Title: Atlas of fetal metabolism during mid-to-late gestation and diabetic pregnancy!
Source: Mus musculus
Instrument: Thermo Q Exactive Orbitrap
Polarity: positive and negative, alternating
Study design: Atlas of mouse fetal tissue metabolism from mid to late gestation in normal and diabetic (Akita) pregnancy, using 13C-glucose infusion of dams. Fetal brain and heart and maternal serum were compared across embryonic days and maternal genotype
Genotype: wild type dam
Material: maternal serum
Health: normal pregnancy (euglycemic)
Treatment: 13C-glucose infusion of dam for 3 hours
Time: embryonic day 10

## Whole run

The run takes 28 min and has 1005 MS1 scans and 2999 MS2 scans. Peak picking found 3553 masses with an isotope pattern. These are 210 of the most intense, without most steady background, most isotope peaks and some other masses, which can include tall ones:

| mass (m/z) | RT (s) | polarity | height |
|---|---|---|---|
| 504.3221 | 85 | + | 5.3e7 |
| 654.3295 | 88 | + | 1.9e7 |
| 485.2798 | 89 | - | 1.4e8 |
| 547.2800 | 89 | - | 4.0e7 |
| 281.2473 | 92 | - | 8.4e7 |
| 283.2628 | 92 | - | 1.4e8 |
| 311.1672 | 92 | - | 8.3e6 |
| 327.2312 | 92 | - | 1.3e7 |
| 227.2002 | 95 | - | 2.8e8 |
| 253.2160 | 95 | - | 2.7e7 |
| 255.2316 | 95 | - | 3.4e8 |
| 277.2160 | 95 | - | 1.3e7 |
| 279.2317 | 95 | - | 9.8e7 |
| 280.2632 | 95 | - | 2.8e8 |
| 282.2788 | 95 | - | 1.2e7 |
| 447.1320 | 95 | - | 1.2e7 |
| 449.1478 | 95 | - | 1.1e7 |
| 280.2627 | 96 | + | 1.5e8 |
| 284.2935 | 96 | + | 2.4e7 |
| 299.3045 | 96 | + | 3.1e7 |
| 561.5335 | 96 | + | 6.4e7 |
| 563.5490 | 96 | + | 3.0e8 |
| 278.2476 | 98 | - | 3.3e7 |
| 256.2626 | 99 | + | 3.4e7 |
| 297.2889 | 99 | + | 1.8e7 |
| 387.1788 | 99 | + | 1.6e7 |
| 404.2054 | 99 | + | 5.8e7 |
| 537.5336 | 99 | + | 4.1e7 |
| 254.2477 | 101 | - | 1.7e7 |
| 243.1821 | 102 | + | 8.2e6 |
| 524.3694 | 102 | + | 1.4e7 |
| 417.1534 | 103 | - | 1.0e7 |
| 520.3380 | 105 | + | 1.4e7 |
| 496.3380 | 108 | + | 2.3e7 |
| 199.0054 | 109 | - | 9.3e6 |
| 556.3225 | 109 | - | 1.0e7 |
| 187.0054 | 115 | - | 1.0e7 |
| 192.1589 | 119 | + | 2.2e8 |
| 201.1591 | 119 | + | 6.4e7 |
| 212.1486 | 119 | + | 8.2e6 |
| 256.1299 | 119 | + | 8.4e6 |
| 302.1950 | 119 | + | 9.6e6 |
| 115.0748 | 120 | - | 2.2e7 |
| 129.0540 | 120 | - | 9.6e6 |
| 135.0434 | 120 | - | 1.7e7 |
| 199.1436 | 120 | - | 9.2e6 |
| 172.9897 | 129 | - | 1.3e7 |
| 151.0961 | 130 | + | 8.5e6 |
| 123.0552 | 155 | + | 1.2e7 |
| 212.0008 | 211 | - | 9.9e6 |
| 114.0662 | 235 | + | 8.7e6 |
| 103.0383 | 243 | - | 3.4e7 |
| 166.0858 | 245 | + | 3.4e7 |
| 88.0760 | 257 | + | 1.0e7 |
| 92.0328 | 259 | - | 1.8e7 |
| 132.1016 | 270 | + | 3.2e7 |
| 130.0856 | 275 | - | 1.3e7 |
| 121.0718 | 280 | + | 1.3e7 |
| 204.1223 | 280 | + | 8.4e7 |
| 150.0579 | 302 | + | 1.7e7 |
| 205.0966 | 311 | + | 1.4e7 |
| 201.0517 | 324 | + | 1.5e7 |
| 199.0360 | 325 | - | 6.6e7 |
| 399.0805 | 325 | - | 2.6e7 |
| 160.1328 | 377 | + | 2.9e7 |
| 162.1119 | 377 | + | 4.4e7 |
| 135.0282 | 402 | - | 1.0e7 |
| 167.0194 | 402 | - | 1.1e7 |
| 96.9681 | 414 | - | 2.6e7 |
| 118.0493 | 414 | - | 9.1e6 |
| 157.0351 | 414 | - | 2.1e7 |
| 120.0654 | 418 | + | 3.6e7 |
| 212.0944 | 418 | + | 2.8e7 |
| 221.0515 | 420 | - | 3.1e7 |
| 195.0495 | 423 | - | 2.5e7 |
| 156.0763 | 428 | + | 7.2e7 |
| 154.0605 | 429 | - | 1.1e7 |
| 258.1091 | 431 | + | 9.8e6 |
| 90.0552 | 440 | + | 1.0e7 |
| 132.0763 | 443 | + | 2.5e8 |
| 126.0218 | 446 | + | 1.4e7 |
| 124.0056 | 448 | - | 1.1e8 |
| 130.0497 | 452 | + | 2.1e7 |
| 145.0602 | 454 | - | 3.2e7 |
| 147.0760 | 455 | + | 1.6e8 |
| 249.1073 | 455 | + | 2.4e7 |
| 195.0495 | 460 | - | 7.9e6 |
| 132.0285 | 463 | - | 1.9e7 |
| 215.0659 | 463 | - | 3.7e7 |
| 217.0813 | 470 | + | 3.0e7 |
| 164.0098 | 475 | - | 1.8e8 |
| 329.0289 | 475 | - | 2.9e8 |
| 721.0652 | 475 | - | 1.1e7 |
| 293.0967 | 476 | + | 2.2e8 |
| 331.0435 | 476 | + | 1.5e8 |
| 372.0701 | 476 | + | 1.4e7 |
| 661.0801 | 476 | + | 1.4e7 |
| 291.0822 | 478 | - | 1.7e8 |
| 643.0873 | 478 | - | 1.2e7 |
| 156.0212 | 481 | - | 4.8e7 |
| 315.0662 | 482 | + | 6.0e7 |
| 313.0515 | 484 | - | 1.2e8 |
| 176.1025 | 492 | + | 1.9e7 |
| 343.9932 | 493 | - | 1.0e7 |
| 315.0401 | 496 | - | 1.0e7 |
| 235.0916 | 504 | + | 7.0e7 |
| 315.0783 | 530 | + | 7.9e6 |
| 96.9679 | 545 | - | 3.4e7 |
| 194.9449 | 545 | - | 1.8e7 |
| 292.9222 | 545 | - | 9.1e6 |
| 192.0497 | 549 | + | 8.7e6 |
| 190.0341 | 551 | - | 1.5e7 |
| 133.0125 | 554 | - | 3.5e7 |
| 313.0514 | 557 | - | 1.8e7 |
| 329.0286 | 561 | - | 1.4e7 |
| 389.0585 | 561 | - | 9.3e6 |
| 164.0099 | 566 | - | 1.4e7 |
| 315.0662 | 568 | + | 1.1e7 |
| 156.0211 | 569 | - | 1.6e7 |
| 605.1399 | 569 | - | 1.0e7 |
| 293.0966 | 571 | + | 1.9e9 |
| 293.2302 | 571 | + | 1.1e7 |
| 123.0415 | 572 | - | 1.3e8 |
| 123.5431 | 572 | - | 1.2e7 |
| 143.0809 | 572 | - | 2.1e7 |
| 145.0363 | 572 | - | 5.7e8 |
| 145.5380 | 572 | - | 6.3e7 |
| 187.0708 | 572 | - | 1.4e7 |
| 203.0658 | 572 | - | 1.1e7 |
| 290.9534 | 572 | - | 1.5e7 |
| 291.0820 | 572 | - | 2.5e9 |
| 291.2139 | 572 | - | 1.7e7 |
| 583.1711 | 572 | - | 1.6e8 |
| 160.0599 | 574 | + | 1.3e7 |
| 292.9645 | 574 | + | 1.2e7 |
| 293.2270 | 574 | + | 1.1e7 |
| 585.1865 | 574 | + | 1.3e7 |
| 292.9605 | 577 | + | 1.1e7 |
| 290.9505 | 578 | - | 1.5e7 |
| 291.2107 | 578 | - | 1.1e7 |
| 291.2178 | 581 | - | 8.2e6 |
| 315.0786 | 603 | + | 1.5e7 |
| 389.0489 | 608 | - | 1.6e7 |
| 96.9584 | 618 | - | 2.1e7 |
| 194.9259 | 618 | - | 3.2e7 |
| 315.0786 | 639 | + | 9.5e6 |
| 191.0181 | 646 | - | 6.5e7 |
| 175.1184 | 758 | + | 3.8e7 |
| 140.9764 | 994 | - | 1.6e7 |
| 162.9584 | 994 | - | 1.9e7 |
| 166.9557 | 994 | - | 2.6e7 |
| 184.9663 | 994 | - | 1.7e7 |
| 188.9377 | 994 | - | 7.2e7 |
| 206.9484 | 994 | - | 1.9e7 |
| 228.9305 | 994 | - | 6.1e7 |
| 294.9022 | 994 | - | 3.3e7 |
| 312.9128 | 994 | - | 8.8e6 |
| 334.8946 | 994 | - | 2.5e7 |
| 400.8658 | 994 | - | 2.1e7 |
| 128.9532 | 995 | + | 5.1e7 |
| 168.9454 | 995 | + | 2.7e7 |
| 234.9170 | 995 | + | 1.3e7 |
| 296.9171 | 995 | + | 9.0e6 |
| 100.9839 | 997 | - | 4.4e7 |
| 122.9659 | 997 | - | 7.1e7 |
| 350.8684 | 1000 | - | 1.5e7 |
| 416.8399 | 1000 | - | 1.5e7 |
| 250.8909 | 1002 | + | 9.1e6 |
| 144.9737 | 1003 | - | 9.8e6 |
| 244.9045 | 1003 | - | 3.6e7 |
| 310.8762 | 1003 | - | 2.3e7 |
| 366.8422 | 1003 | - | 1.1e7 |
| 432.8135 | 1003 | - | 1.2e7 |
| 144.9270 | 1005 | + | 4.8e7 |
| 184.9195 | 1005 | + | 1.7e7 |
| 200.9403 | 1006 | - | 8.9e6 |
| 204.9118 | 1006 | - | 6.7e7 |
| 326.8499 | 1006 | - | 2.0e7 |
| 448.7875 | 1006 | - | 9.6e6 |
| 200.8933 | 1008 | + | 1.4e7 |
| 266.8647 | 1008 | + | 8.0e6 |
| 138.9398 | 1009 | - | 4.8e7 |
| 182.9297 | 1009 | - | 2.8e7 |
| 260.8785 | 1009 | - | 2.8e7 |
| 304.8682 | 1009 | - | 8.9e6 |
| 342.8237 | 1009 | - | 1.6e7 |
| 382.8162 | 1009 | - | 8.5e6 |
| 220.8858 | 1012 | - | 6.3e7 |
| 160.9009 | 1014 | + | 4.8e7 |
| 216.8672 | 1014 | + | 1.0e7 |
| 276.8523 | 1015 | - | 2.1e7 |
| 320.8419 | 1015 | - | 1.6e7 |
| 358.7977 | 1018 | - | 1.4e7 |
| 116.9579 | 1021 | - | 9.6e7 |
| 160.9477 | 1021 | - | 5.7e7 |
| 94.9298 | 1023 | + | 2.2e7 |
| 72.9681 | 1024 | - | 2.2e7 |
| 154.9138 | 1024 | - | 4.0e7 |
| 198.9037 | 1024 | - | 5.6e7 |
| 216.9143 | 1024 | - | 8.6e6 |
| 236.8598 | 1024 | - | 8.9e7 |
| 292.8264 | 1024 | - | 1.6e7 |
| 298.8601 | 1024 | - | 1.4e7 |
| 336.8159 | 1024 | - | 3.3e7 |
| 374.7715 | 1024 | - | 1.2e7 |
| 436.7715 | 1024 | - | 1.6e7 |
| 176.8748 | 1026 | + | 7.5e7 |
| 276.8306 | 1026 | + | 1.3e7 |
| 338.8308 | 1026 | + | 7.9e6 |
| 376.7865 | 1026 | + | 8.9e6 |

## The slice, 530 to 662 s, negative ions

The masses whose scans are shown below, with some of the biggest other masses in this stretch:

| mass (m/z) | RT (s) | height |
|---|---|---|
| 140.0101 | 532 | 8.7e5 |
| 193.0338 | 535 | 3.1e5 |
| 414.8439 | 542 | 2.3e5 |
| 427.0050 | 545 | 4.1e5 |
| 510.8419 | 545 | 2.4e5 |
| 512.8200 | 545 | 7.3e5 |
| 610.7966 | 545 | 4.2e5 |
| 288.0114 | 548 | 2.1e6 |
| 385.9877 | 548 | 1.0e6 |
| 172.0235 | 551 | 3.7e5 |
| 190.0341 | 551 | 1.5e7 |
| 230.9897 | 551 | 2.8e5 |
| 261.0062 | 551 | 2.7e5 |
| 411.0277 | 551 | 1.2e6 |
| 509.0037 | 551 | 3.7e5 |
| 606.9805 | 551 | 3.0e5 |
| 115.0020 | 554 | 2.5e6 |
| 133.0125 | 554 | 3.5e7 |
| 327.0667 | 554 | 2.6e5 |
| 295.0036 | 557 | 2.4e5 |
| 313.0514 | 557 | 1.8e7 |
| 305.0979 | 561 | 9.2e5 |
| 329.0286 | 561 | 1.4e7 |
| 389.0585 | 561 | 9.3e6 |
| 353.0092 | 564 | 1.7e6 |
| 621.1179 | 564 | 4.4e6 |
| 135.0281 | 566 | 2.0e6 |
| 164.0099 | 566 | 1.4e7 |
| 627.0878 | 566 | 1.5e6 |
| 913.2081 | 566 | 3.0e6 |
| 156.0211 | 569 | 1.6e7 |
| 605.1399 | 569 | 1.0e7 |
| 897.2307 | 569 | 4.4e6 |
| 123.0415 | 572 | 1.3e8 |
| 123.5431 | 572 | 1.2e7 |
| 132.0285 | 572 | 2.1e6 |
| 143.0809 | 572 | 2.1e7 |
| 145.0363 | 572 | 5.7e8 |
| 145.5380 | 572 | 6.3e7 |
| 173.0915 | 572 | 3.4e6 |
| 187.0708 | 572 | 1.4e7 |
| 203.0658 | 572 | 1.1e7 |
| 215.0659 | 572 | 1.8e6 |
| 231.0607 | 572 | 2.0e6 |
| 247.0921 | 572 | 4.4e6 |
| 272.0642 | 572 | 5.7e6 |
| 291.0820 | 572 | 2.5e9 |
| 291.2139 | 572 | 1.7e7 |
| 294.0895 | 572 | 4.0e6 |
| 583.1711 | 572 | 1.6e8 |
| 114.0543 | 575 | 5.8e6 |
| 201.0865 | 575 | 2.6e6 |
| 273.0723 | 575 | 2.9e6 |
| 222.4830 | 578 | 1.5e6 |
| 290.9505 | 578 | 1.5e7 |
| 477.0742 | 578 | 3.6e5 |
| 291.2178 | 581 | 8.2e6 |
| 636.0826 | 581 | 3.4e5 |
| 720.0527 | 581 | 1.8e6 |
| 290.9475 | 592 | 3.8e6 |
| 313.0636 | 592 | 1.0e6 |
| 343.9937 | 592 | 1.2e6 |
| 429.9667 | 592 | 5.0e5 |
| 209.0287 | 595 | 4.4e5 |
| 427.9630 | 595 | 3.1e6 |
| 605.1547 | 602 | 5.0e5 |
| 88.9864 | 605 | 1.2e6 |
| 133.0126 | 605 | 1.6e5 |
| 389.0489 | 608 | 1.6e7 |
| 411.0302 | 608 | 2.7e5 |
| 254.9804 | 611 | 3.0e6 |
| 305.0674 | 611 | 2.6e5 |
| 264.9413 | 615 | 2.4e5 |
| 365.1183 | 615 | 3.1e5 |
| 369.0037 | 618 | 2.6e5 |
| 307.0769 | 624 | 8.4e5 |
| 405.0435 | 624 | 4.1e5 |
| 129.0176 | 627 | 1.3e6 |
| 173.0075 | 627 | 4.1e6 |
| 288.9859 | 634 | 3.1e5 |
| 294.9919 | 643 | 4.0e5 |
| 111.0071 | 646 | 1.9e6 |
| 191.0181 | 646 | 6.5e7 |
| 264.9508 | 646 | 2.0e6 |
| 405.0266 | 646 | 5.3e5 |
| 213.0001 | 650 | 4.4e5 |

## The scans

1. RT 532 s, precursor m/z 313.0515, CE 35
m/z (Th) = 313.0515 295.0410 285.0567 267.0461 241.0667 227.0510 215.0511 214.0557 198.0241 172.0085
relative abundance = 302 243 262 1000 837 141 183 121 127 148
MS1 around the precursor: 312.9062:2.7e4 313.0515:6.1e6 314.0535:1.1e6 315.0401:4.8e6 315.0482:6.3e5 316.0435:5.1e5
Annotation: Mass differences fit H2O to 295.0410, CO to 285.0567, CH2O2 to 267.0461, C3H2O3 to 227.0510. Candidate ion formulas, none certain: C8H13N2O11-, score 0.90. Under C8H13N2O11-: fragment formulas: 295.0410 C8H11N2O10-, 285.0567 C7H13N2O10-, 267.0461 C7H11N2O9-, 241.0667 C6H13N2O8-, 227.0510 C5H11N2O8-, 215.0511 C4H11N2O8-, 214.0557 C5H12NO8-, 198.0241 C4H8NO8-, 172.0085 C2H6NO8-.

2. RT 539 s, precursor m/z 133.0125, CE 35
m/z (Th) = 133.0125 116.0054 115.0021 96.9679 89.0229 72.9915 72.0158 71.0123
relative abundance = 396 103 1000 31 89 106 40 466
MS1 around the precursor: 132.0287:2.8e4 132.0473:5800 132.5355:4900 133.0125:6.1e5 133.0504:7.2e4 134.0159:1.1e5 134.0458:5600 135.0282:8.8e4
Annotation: Mass differences fit H2O to 115.0021, C2H4O2 to 72.9915.

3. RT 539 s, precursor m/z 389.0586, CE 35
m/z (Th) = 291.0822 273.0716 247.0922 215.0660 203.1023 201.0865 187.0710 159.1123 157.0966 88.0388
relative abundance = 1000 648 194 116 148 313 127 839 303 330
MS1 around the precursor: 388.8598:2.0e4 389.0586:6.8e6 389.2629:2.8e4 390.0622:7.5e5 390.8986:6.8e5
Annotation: Ion formula probably C10H18N2O12P-.

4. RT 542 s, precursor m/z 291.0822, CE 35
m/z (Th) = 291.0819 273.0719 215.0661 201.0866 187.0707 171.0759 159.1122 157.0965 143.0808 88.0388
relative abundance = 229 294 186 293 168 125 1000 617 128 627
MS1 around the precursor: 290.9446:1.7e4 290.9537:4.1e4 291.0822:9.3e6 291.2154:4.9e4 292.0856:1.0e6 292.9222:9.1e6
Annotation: Ion formula C10H15N2O8-; adduct and structure open.

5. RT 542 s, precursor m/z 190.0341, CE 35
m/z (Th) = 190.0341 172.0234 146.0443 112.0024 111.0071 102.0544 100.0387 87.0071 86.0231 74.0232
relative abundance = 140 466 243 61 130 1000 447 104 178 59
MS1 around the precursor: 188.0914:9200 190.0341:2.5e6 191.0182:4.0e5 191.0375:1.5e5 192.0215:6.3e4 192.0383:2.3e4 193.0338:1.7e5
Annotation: Ion formula probably C6H8NO6-. The call may need more than this one scan.

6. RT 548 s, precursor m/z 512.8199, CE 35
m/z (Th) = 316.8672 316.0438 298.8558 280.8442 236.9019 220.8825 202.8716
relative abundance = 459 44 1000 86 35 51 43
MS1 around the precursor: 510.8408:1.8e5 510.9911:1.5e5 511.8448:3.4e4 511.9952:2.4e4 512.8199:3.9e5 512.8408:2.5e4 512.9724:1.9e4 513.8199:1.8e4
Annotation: Likely inorganic or metal-containing ion.

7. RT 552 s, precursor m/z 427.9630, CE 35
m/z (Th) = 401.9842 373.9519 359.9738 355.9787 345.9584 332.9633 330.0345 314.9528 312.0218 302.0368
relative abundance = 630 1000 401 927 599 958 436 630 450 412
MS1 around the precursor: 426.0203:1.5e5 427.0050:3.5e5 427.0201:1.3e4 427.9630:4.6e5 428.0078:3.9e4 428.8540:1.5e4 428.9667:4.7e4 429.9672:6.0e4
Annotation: Likely inorganic or metal-containing ion.

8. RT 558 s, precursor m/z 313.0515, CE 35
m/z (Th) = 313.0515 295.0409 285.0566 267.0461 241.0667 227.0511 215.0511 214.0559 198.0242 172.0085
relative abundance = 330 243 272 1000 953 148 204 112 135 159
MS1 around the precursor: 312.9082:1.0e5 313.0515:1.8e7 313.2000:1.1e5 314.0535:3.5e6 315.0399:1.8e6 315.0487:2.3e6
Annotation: Mass differences fit H2O to 295.0409, CO to 285.0566, CH2O2 to 267.0461, C3H2O3 to 227.0511.

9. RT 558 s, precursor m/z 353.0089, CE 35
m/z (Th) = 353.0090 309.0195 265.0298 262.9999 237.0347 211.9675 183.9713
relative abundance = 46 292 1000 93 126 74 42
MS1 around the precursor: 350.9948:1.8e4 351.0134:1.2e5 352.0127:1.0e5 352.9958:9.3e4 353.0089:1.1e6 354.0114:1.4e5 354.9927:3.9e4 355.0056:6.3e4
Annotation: Mass differences fit CO2 to 309.0195. Candidate ion formulas, none certain: C9H9N2O13-, score 0.36; C13H11N2O6P2-, score 0.14.

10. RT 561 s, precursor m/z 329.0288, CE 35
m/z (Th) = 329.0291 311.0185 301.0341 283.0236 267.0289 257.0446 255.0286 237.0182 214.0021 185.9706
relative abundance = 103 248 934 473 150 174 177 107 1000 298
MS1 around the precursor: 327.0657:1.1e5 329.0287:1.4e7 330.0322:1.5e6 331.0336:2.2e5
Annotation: Ion formula probably C16H9O8-. The call may need more than this one scan.
Assigned peaks:
257.0446: C14H9O5- (C2O3 lost)
301.0341: C15H9O7- (CO lost)
329.0291: C16H9O8- (precursor)

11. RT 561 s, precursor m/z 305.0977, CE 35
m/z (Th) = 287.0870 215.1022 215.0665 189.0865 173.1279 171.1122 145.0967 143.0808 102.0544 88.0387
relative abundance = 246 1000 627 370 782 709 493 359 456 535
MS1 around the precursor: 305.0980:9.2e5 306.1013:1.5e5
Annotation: Ion C11H17N2O8-, likely [M-H]- of C11H18N2O8; structure open.

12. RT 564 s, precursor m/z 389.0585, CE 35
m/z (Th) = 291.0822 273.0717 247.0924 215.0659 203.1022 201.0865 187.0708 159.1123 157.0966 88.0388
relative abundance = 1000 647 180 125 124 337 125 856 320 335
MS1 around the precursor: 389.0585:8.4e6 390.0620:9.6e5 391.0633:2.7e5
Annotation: Ion formula probably C10H18N2O12P-.

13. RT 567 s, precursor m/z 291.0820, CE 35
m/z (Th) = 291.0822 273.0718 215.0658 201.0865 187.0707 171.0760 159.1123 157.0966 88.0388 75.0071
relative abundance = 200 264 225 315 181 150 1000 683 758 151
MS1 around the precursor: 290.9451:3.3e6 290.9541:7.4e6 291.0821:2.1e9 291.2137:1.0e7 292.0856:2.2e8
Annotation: Ion formula C10H15N2O8-; adduct and structure open.

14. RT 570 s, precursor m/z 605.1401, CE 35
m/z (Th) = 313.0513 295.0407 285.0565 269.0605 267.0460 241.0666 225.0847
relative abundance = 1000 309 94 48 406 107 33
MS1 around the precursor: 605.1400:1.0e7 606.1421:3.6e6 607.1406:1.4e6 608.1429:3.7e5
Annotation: Candidate ion formulas, none certain: C28H30O13P-, score 0.67. The first would be C28H31O13P as [M-H]-.

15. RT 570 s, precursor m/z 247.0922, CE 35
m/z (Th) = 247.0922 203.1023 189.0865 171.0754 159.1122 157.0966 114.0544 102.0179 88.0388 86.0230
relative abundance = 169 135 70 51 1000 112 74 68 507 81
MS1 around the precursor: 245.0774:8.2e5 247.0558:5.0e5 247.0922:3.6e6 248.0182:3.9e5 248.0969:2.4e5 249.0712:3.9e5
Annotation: Ion formula C9H15N2O6-; adduct and structure open. Much of the strong signal is not assigned to this ion.

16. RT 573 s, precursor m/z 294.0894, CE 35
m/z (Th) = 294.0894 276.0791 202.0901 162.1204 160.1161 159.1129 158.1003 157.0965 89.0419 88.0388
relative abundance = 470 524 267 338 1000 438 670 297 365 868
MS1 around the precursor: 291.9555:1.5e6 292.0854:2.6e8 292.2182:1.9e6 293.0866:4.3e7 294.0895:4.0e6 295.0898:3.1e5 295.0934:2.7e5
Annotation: Mass differences fit H2O to 276.0791.

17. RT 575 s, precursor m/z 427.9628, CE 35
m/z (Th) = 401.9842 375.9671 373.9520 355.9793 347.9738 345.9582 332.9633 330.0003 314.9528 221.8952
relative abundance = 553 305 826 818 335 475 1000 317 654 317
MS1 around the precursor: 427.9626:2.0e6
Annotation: Likely inorganic or metal-containing ion.

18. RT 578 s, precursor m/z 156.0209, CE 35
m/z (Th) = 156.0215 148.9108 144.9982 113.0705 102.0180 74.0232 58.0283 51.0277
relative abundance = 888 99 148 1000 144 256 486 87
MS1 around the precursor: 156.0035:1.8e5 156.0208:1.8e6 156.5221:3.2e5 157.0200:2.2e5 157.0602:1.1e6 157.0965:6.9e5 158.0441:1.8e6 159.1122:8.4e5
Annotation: Likely multiply charged ion. Another ion of the same compound would help confirm this.

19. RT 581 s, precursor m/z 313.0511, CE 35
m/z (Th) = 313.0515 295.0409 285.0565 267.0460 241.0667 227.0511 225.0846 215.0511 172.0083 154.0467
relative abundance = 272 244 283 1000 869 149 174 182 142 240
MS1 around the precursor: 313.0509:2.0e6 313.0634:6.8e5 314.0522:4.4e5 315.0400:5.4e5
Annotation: Mass differences fit H2O to 295.0409, CO to 285.0565, CH2O2 to 267.0460, C3H2O3 to 227.0511.

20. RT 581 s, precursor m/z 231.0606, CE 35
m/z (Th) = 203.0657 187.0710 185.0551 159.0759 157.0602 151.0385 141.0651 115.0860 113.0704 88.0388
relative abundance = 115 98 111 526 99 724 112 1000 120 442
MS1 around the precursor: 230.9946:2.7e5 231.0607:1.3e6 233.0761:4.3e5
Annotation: Ion formula C8H11N2O6-; adduct and structure open. Another ion of the same compound would help confirm this. Much of the strong signal is not assigned to this ion.

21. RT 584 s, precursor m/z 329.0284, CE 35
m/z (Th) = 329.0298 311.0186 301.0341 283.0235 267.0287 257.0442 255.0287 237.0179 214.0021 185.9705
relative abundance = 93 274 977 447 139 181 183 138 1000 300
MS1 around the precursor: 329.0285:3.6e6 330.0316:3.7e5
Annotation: Ion formula probably C16H9O8-. The call may need more than this one scan.
Assigned peaks:
257.0442: C14H9O5- (C2O3 lost)
301.0341: C15H9O7- (CO lost)
329.0298: C16H9O8- (precursor)

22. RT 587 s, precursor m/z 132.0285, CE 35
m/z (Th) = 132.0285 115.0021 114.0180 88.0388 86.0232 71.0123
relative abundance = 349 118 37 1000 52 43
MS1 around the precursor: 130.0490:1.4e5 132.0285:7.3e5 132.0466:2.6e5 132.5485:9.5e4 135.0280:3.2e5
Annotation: Mass differences fit NH3 to 115.0021, CO2 to 88.0388.

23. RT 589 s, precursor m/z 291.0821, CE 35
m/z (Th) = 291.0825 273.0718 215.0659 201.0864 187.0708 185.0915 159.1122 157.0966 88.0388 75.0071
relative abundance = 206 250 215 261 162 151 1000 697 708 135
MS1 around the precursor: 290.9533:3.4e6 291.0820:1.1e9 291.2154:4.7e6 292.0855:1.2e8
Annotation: Ion formula C10H15N2O8-; adduct and structure open.

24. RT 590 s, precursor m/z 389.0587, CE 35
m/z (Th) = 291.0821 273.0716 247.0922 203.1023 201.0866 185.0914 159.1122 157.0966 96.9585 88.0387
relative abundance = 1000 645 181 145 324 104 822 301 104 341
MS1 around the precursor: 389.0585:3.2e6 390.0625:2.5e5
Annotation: Ion formula probably C10H18N2O12P-.

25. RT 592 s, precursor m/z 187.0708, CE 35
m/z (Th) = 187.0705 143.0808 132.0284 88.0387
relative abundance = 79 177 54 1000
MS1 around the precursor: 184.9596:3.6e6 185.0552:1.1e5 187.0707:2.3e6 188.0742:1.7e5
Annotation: Ion formula probably C7H11N2O4-. Another ion of the same compound would help confirm this. Much of the strong signal is not assigned to this ion.

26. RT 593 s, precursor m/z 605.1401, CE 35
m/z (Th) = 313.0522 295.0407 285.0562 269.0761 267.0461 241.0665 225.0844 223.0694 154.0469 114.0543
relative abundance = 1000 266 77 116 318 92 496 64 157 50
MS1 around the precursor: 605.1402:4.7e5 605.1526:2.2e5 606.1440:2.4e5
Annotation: Not annotated.

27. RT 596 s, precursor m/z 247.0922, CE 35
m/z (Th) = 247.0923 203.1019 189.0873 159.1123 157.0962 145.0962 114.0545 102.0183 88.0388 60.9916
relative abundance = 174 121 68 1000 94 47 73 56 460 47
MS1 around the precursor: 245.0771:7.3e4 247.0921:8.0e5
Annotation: Ion formula C9H15N2O6-; adduct and structure open. Much of the strong signal is not assigned to this ion.

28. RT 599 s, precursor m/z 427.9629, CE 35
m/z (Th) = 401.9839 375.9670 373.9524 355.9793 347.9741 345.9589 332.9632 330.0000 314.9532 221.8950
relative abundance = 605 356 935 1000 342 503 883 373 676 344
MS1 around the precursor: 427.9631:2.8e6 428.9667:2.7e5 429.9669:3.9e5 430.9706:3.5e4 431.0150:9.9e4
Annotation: Likely inorganic or metal-containing ion.

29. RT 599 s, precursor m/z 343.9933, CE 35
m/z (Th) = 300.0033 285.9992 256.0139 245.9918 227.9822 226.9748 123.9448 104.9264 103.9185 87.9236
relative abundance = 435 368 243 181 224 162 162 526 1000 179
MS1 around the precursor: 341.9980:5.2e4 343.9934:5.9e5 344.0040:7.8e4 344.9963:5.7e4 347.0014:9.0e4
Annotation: Likely inorganic or metal-containing ion.

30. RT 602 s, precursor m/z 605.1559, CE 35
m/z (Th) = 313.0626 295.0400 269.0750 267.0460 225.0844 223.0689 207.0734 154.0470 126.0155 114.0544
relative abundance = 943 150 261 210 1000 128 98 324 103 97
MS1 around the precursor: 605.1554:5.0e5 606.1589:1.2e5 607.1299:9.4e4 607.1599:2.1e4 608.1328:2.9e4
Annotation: Ion formula probably C20H30N4NaO16-. Another ion of the same compound would help confirm this.
Assigned peaks:
207.0734: C5H11N4O5-

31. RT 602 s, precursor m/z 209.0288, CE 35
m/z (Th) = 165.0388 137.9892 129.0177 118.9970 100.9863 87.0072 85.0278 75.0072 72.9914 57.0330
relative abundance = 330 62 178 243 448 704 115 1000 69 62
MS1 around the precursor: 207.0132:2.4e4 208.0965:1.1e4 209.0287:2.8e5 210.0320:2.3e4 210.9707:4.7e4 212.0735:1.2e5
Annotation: Ion C6H9O8-, likely [M-H]- of C6H10O8; structure open. Much of the strong signal is not assigned to this ion.

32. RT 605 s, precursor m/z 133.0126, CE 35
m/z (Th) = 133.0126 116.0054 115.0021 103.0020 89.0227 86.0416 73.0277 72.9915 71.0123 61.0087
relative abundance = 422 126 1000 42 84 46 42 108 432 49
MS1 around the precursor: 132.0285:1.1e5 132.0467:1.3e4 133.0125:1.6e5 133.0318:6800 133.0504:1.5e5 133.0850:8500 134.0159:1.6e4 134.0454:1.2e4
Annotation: Ion formula probably C4H5O5-. This scan alone may not settle the call. The spectrum may be mixed.

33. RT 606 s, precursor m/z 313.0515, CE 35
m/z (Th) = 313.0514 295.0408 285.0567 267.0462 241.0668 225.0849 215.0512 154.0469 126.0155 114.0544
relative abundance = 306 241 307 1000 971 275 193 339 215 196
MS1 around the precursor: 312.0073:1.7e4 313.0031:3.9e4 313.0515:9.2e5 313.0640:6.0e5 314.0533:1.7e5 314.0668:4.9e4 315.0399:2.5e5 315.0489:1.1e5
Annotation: Mass differences fit H2O to 295.0408, CO to 285.0567, CH2O2 to 267.0462.

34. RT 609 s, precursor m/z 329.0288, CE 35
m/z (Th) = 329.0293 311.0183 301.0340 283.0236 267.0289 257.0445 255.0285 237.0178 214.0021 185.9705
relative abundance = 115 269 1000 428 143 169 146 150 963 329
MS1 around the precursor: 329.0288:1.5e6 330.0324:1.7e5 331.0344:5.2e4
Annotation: Ion formula probably C16H9O8-. The call may need more than this one scan.
Assigned peaks:
257.0445: C14H9O5- (C2O3 lost)
301.0340: C15H9O7- (CO lost)
329.0293: C16H9O8- (precursor)

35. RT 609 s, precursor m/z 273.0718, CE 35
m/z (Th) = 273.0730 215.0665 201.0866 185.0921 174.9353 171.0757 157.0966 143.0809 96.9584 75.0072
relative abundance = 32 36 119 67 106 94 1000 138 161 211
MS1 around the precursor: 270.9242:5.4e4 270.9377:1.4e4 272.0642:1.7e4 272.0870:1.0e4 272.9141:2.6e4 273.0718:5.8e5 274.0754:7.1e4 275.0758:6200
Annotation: This mass peaks at the same time as that of scan 4, and the two masses fit one molecule, C10H16N2O8, as [M-H]- there and [M-H-H2O]- here. That would make the ion C10H13N2O7-.

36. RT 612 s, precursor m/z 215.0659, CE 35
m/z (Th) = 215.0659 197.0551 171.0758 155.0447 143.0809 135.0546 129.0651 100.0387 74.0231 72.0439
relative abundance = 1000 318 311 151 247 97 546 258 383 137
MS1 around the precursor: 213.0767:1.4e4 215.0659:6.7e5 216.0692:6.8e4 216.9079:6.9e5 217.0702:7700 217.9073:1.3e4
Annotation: This mass peaks at the same time as that of scan 4, whose fragments include this mass, so it may be a piece broken off in the ion source. Without that clue: Ion formula probably C8H11N2O5-. Another ion of the same compound would help confirm this.

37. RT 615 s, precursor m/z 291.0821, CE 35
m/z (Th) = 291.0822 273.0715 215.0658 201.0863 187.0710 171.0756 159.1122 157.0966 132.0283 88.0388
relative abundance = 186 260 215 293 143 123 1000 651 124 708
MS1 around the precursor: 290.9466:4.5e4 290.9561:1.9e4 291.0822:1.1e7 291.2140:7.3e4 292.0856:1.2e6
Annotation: C10H16N2O8, seen as [M-H]-; assigned to EDTA, O=C(O)CN(CCN(CC(=O)O)CC(=O)O)CC(=O)O.

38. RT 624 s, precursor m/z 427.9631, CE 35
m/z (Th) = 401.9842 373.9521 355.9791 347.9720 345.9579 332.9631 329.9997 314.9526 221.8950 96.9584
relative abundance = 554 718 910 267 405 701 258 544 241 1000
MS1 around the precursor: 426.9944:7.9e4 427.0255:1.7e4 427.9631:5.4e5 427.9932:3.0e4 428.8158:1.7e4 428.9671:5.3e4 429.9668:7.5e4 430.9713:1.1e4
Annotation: Likely inorganic or metal-containing ion.

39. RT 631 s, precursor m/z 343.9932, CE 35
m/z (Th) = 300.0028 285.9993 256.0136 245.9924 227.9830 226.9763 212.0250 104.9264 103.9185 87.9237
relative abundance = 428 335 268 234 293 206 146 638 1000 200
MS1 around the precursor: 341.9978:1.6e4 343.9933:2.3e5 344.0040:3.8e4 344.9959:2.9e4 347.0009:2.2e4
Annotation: Likely inorganic or metal-containing ion.

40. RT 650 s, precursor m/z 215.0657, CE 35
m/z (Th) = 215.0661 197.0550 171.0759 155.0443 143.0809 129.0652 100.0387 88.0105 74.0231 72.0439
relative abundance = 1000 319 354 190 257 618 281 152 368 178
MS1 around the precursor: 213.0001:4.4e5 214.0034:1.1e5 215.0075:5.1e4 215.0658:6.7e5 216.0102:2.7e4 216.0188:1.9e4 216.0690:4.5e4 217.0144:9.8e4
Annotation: This mass peaks at the same time as that of scan 37, whose fragments include this mass, so it may be a piece formed before the scan. From this scan alone: Mass differences fit H2O to 197.0550, CO2 to 171.0759, C2H4O2 to 155.0443, C3H2O3 to 129.0652.

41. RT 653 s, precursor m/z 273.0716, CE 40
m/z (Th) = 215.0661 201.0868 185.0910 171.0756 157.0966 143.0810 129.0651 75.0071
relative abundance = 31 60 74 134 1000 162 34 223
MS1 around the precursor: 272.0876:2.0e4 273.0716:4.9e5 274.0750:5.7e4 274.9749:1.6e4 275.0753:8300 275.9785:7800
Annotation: This mass peaks at the same time as that of scan 37, and together they fit one molecule, C10H16N2O8, as [M-H]- there and [M-H-H2O]- here. The ion is then C10H13N2O7-.

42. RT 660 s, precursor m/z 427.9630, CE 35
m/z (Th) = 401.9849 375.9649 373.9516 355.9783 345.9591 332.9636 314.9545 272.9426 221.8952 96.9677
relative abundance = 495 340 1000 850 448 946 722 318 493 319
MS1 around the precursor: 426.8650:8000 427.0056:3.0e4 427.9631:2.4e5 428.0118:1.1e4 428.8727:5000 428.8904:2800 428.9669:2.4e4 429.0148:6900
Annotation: Likely inorganic or metal-containing ion.

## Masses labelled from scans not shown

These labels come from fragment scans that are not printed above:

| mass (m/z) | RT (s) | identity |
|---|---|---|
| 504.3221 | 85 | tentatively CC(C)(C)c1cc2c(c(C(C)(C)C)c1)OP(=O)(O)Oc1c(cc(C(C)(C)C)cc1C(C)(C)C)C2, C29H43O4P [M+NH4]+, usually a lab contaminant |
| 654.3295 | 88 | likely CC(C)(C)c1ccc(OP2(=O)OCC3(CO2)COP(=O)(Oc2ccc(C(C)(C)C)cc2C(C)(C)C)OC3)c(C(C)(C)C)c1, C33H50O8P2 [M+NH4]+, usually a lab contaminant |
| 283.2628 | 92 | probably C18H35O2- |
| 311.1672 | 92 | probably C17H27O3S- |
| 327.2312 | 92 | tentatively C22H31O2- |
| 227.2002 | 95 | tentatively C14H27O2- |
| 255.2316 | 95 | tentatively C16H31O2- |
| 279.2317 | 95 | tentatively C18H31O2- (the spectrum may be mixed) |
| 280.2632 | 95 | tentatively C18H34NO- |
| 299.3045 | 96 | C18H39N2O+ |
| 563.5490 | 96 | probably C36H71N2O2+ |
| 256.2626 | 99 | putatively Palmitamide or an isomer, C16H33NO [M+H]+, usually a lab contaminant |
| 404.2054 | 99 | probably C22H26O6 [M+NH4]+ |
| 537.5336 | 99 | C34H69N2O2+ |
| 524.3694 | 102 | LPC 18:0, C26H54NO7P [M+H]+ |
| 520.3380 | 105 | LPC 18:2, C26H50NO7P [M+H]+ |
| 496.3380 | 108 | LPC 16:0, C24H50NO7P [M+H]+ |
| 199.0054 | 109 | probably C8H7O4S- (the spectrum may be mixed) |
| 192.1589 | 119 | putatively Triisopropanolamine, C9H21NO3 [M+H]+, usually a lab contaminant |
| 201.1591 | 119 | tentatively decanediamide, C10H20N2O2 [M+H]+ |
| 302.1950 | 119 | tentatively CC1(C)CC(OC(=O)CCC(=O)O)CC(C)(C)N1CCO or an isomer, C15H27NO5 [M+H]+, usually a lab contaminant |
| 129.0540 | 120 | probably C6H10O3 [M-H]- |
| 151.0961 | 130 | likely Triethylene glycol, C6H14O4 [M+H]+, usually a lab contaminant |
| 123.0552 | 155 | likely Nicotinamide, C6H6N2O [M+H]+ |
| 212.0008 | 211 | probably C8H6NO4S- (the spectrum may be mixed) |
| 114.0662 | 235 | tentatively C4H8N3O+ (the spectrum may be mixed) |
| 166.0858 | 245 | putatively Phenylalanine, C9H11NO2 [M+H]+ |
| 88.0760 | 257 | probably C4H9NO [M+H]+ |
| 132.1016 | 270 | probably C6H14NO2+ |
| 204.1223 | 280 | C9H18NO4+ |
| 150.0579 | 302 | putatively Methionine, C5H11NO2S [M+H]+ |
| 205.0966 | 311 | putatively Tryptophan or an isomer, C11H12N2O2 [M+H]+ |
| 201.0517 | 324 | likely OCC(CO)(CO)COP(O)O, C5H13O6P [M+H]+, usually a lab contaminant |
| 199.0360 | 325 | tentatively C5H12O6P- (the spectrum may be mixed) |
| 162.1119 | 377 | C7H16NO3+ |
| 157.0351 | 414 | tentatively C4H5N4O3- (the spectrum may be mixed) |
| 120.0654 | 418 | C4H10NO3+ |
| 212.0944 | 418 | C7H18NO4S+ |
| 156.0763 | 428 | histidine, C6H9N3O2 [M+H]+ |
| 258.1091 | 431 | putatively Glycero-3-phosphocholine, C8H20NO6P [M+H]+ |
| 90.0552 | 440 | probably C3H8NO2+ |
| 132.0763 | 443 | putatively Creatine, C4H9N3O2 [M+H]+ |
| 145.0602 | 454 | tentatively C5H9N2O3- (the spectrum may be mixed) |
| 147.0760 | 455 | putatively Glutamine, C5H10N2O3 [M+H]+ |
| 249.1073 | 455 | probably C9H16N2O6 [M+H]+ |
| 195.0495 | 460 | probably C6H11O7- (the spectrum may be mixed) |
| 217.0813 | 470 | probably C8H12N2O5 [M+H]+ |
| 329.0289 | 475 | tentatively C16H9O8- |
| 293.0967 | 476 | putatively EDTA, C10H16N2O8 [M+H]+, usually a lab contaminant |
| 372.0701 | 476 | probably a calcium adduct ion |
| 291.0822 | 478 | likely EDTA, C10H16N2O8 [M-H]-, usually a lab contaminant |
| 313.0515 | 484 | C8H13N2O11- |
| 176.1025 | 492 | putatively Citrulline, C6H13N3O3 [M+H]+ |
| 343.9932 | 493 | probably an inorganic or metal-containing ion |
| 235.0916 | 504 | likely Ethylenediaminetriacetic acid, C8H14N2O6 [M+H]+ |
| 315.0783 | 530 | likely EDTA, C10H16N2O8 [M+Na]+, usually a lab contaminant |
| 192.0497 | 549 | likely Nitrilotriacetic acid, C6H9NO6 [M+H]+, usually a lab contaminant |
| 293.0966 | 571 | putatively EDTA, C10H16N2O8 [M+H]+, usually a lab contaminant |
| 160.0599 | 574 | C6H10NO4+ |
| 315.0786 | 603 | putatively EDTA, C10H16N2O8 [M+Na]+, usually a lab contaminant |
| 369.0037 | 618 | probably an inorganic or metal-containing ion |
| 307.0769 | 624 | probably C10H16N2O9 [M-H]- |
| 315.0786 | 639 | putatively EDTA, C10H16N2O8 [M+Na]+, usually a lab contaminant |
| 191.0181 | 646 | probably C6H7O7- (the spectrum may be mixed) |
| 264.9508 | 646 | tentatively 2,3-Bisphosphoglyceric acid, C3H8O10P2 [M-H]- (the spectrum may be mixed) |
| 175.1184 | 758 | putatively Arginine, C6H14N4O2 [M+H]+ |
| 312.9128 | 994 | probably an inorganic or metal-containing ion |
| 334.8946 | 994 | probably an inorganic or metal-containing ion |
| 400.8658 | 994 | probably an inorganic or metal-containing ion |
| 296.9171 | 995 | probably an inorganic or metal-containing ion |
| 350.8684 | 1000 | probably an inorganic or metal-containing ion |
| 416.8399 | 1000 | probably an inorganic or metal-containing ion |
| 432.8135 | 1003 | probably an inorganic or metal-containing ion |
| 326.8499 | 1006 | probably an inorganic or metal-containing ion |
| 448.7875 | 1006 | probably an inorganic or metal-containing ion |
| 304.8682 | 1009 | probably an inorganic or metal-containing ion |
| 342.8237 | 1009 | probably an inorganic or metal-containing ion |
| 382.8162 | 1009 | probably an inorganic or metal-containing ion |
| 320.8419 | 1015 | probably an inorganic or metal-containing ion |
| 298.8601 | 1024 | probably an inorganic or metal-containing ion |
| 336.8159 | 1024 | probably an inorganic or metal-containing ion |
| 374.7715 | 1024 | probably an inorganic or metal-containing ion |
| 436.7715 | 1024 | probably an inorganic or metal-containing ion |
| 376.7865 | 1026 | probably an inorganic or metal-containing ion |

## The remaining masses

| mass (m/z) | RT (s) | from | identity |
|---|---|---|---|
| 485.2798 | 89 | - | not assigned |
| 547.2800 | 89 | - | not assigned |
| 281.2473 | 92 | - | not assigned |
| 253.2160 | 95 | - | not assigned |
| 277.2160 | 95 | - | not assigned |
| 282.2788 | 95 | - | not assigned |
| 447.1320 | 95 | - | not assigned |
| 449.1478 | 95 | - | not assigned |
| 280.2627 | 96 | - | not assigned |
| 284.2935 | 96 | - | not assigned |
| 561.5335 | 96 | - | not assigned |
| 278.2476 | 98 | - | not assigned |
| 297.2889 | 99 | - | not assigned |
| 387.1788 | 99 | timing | probably [M+H]+ of the molecule that gives 404.2054 (C22H26O6) |
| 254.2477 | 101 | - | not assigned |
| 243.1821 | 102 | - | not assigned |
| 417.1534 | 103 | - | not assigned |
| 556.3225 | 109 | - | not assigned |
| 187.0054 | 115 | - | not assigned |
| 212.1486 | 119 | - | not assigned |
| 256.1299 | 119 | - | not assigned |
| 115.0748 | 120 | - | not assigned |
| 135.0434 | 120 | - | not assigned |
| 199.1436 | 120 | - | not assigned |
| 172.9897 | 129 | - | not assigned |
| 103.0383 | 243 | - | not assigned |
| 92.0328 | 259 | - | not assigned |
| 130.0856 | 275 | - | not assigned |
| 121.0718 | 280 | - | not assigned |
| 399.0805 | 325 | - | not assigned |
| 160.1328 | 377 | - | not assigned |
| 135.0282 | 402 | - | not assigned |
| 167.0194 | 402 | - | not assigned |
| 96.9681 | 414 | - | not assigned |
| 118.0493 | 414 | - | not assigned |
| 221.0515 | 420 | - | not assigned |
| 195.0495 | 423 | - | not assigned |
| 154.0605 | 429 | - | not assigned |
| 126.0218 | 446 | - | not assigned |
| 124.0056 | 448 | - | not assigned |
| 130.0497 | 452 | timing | probably [M+H-NH3]+ of the molecule that gives 147.0760 (putatively Glutamine) |
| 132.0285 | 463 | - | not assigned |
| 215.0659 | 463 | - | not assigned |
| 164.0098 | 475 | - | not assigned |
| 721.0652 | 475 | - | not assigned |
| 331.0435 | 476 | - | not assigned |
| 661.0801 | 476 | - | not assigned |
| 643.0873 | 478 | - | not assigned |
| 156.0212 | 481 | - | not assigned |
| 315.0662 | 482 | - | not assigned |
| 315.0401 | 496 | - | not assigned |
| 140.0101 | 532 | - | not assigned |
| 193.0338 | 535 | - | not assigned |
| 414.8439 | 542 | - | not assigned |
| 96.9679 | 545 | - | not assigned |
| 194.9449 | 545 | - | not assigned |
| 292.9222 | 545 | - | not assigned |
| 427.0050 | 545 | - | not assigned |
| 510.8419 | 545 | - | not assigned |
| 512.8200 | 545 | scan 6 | probably an inorganic or metal-containing ion |
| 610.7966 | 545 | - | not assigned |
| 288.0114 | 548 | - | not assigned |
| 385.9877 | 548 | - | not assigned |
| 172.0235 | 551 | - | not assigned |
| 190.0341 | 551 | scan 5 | tentatively C6H8NO6- |
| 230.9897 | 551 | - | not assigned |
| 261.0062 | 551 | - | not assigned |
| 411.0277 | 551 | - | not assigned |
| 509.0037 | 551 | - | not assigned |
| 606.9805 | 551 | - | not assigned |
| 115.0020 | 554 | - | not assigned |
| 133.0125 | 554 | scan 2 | not assigned |
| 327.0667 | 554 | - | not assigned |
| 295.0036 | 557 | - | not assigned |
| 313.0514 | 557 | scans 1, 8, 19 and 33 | not assigned |
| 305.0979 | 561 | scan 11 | probably C11H18N2O8 [M-H]- |
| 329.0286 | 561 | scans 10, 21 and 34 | tentatively C16H9O8- |
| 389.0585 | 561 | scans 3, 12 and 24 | tentatively C10H18N2O12P- |
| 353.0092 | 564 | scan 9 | not assigned |
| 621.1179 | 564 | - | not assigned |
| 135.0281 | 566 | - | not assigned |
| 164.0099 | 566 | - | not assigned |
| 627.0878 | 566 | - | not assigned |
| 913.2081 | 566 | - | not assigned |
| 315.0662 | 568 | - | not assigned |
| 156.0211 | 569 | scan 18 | probably a multiply charged ion |
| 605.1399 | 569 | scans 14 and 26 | not assigned |
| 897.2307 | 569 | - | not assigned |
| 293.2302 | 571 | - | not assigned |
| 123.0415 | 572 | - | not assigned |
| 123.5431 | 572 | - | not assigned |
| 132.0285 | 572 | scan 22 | not assigned |
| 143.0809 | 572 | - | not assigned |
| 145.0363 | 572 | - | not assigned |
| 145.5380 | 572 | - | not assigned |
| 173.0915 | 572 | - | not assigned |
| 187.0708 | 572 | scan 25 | tentatively C7H11N2O4- (the spectrum may be mixed) |
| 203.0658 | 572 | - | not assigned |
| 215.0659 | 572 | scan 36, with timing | C8H11N2O5-, probably an in-source fragment of the molecule that gives 291.0820 (likely EDTA), usually a lab contaminant |
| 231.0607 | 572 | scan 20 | probably C8H11N2O6- (the spectrum may be mixed) |
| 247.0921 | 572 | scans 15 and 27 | probably C9H15N2O6- (the spectrum may be mixed) |
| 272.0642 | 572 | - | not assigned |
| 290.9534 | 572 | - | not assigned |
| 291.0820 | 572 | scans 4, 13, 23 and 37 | likely EDTA, C10H16N2O8 [M-H]-, usually a lab contaminant |
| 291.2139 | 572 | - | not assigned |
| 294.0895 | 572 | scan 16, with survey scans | probably an isotope peak of 291.0820 |
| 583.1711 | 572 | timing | probably [2M-H]- of the molecule that gives 291.0820 (likely EDTA), usually a lab contaminant |
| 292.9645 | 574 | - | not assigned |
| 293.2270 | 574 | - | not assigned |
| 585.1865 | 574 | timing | probably [2M+H]+ of the molecule that gives 293.0966 (putatively EDTA), usually a lab contaminant |
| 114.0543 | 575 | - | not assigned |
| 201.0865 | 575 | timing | probably an in-source fragment of the molecule that gives 291.0820 (likely EDTA), usually a lab contaminant |
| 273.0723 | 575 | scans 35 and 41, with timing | probably [M-H-H2O]- of the molecule that gives 291.0820 (likely EDTA), usually a lab contaminant |
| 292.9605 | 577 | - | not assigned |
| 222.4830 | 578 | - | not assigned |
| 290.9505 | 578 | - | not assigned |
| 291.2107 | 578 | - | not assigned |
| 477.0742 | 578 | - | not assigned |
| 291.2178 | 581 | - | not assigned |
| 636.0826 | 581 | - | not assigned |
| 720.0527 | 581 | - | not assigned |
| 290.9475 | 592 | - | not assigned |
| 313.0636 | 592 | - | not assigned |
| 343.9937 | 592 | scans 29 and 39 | probably an inorganic or metal-containing ion |
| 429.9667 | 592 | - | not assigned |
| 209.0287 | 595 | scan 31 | probably C6H10O8 [M-H]- (the spectrum may be mixed) |
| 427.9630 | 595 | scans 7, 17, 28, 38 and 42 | probably an inorganic or metal-containing ion |
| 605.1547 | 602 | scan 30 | tentatively C20H30N4NaO16- |
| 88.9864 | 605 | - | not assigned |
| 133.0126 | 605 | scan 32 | tentatively C4H5O5- (the spectrum may be mixed) |
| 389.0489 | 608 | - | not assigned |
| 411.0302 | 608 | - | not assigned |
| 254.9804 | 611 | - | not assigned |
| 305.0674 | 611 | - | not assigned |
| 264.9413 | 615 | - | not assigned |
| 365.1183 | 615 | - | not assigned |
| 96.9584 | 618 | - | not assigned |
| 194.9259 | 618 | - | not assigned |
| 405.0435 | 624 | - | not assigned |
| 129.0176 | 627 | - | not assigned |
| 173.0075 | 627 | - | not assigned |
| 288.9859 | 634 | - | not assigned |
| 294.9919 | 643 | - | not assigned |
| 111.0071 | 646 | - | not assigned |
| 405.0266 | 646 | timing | probably [2M+Na-2H]- of the molecule that gives 191.0181 (C6H8O7) |
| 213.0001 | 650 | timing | probably [M+Na-2H]- of the molecule that gives 191.0181 (C6H8O7) |
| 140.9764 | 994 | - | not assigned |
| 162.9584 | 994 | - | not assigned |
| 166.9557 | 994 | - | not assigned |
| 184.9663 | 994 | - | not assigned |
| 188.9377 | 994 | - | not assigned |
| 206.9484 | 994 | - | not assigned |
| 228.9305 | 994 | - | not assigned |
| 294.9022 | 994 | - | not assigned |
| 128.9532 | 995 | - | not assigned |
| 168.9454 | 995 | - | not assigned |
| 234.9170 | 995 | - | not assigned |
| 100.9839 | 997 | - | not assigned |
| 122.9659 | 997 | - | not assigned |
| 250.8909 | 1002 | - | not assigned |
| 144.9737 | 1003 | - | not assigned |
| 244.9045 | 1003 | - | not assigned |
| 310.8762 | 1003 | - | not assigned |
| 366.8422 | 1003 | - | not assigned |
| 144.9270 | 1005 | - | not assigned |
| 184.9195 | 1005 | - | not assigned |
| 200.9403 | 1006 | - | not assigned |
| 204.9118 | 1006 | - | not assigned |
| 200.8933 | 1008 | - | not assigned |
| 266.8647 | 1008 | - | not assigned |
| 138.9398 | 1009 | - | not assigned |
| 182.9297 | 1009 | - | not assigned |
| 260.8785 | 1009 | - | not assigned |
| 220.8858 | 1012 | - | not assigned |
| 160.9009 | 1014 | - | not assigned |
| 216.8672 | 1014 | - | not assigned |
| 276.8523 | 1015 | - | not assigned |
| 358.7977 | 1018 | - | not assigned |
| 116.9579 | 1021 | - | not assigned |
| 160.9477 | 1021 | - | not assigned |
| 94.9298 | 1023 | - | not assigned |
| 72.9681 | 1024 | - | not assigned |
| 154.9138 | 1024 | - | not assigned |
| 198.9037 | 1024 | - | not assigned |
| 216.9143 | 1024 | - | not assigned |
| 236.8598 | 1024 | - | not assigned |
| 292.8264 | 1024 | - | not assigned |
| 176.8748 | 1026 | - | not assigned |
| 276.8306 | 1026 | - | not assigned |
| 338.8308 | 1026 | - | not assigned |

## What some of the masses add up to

- At 99 s, 2 masses probably come from one molecule, C22H26O6: 404.2054 [M+NH4]+ and 387.1788 [M+H]+.
- At 455 s, 2 masses probably come from one molecule, putatively Glutamine (C5H10N2O3): 147.0760 [M+H]+ and 130.0497 [M+H-NH3]+.
- At 571 s, 2 masses probably come from one molecule, putatively EDTA (C10H16N2O8), usually a lab contaminant: 293.0966 [M+H]+ and 585.1865 [2M+H]+.
- At 572 s, 5 masses probably come from one molecule, likely EDTA (C10H16N2O8), usually a lab contaminant: 291.0820 [M-H]-, 273.0723 [M-H-H2O]-, 583.1711 [2M-H]-, 201.0865 fragment and 215.0659 fragment.
- At 646 s, 3 masses probably come from one molecule, C6H8O7: 191.0181 [M-H]-, 213.0001 [M+Na-2H]- and 405.0266 [2M+Na-2H]-.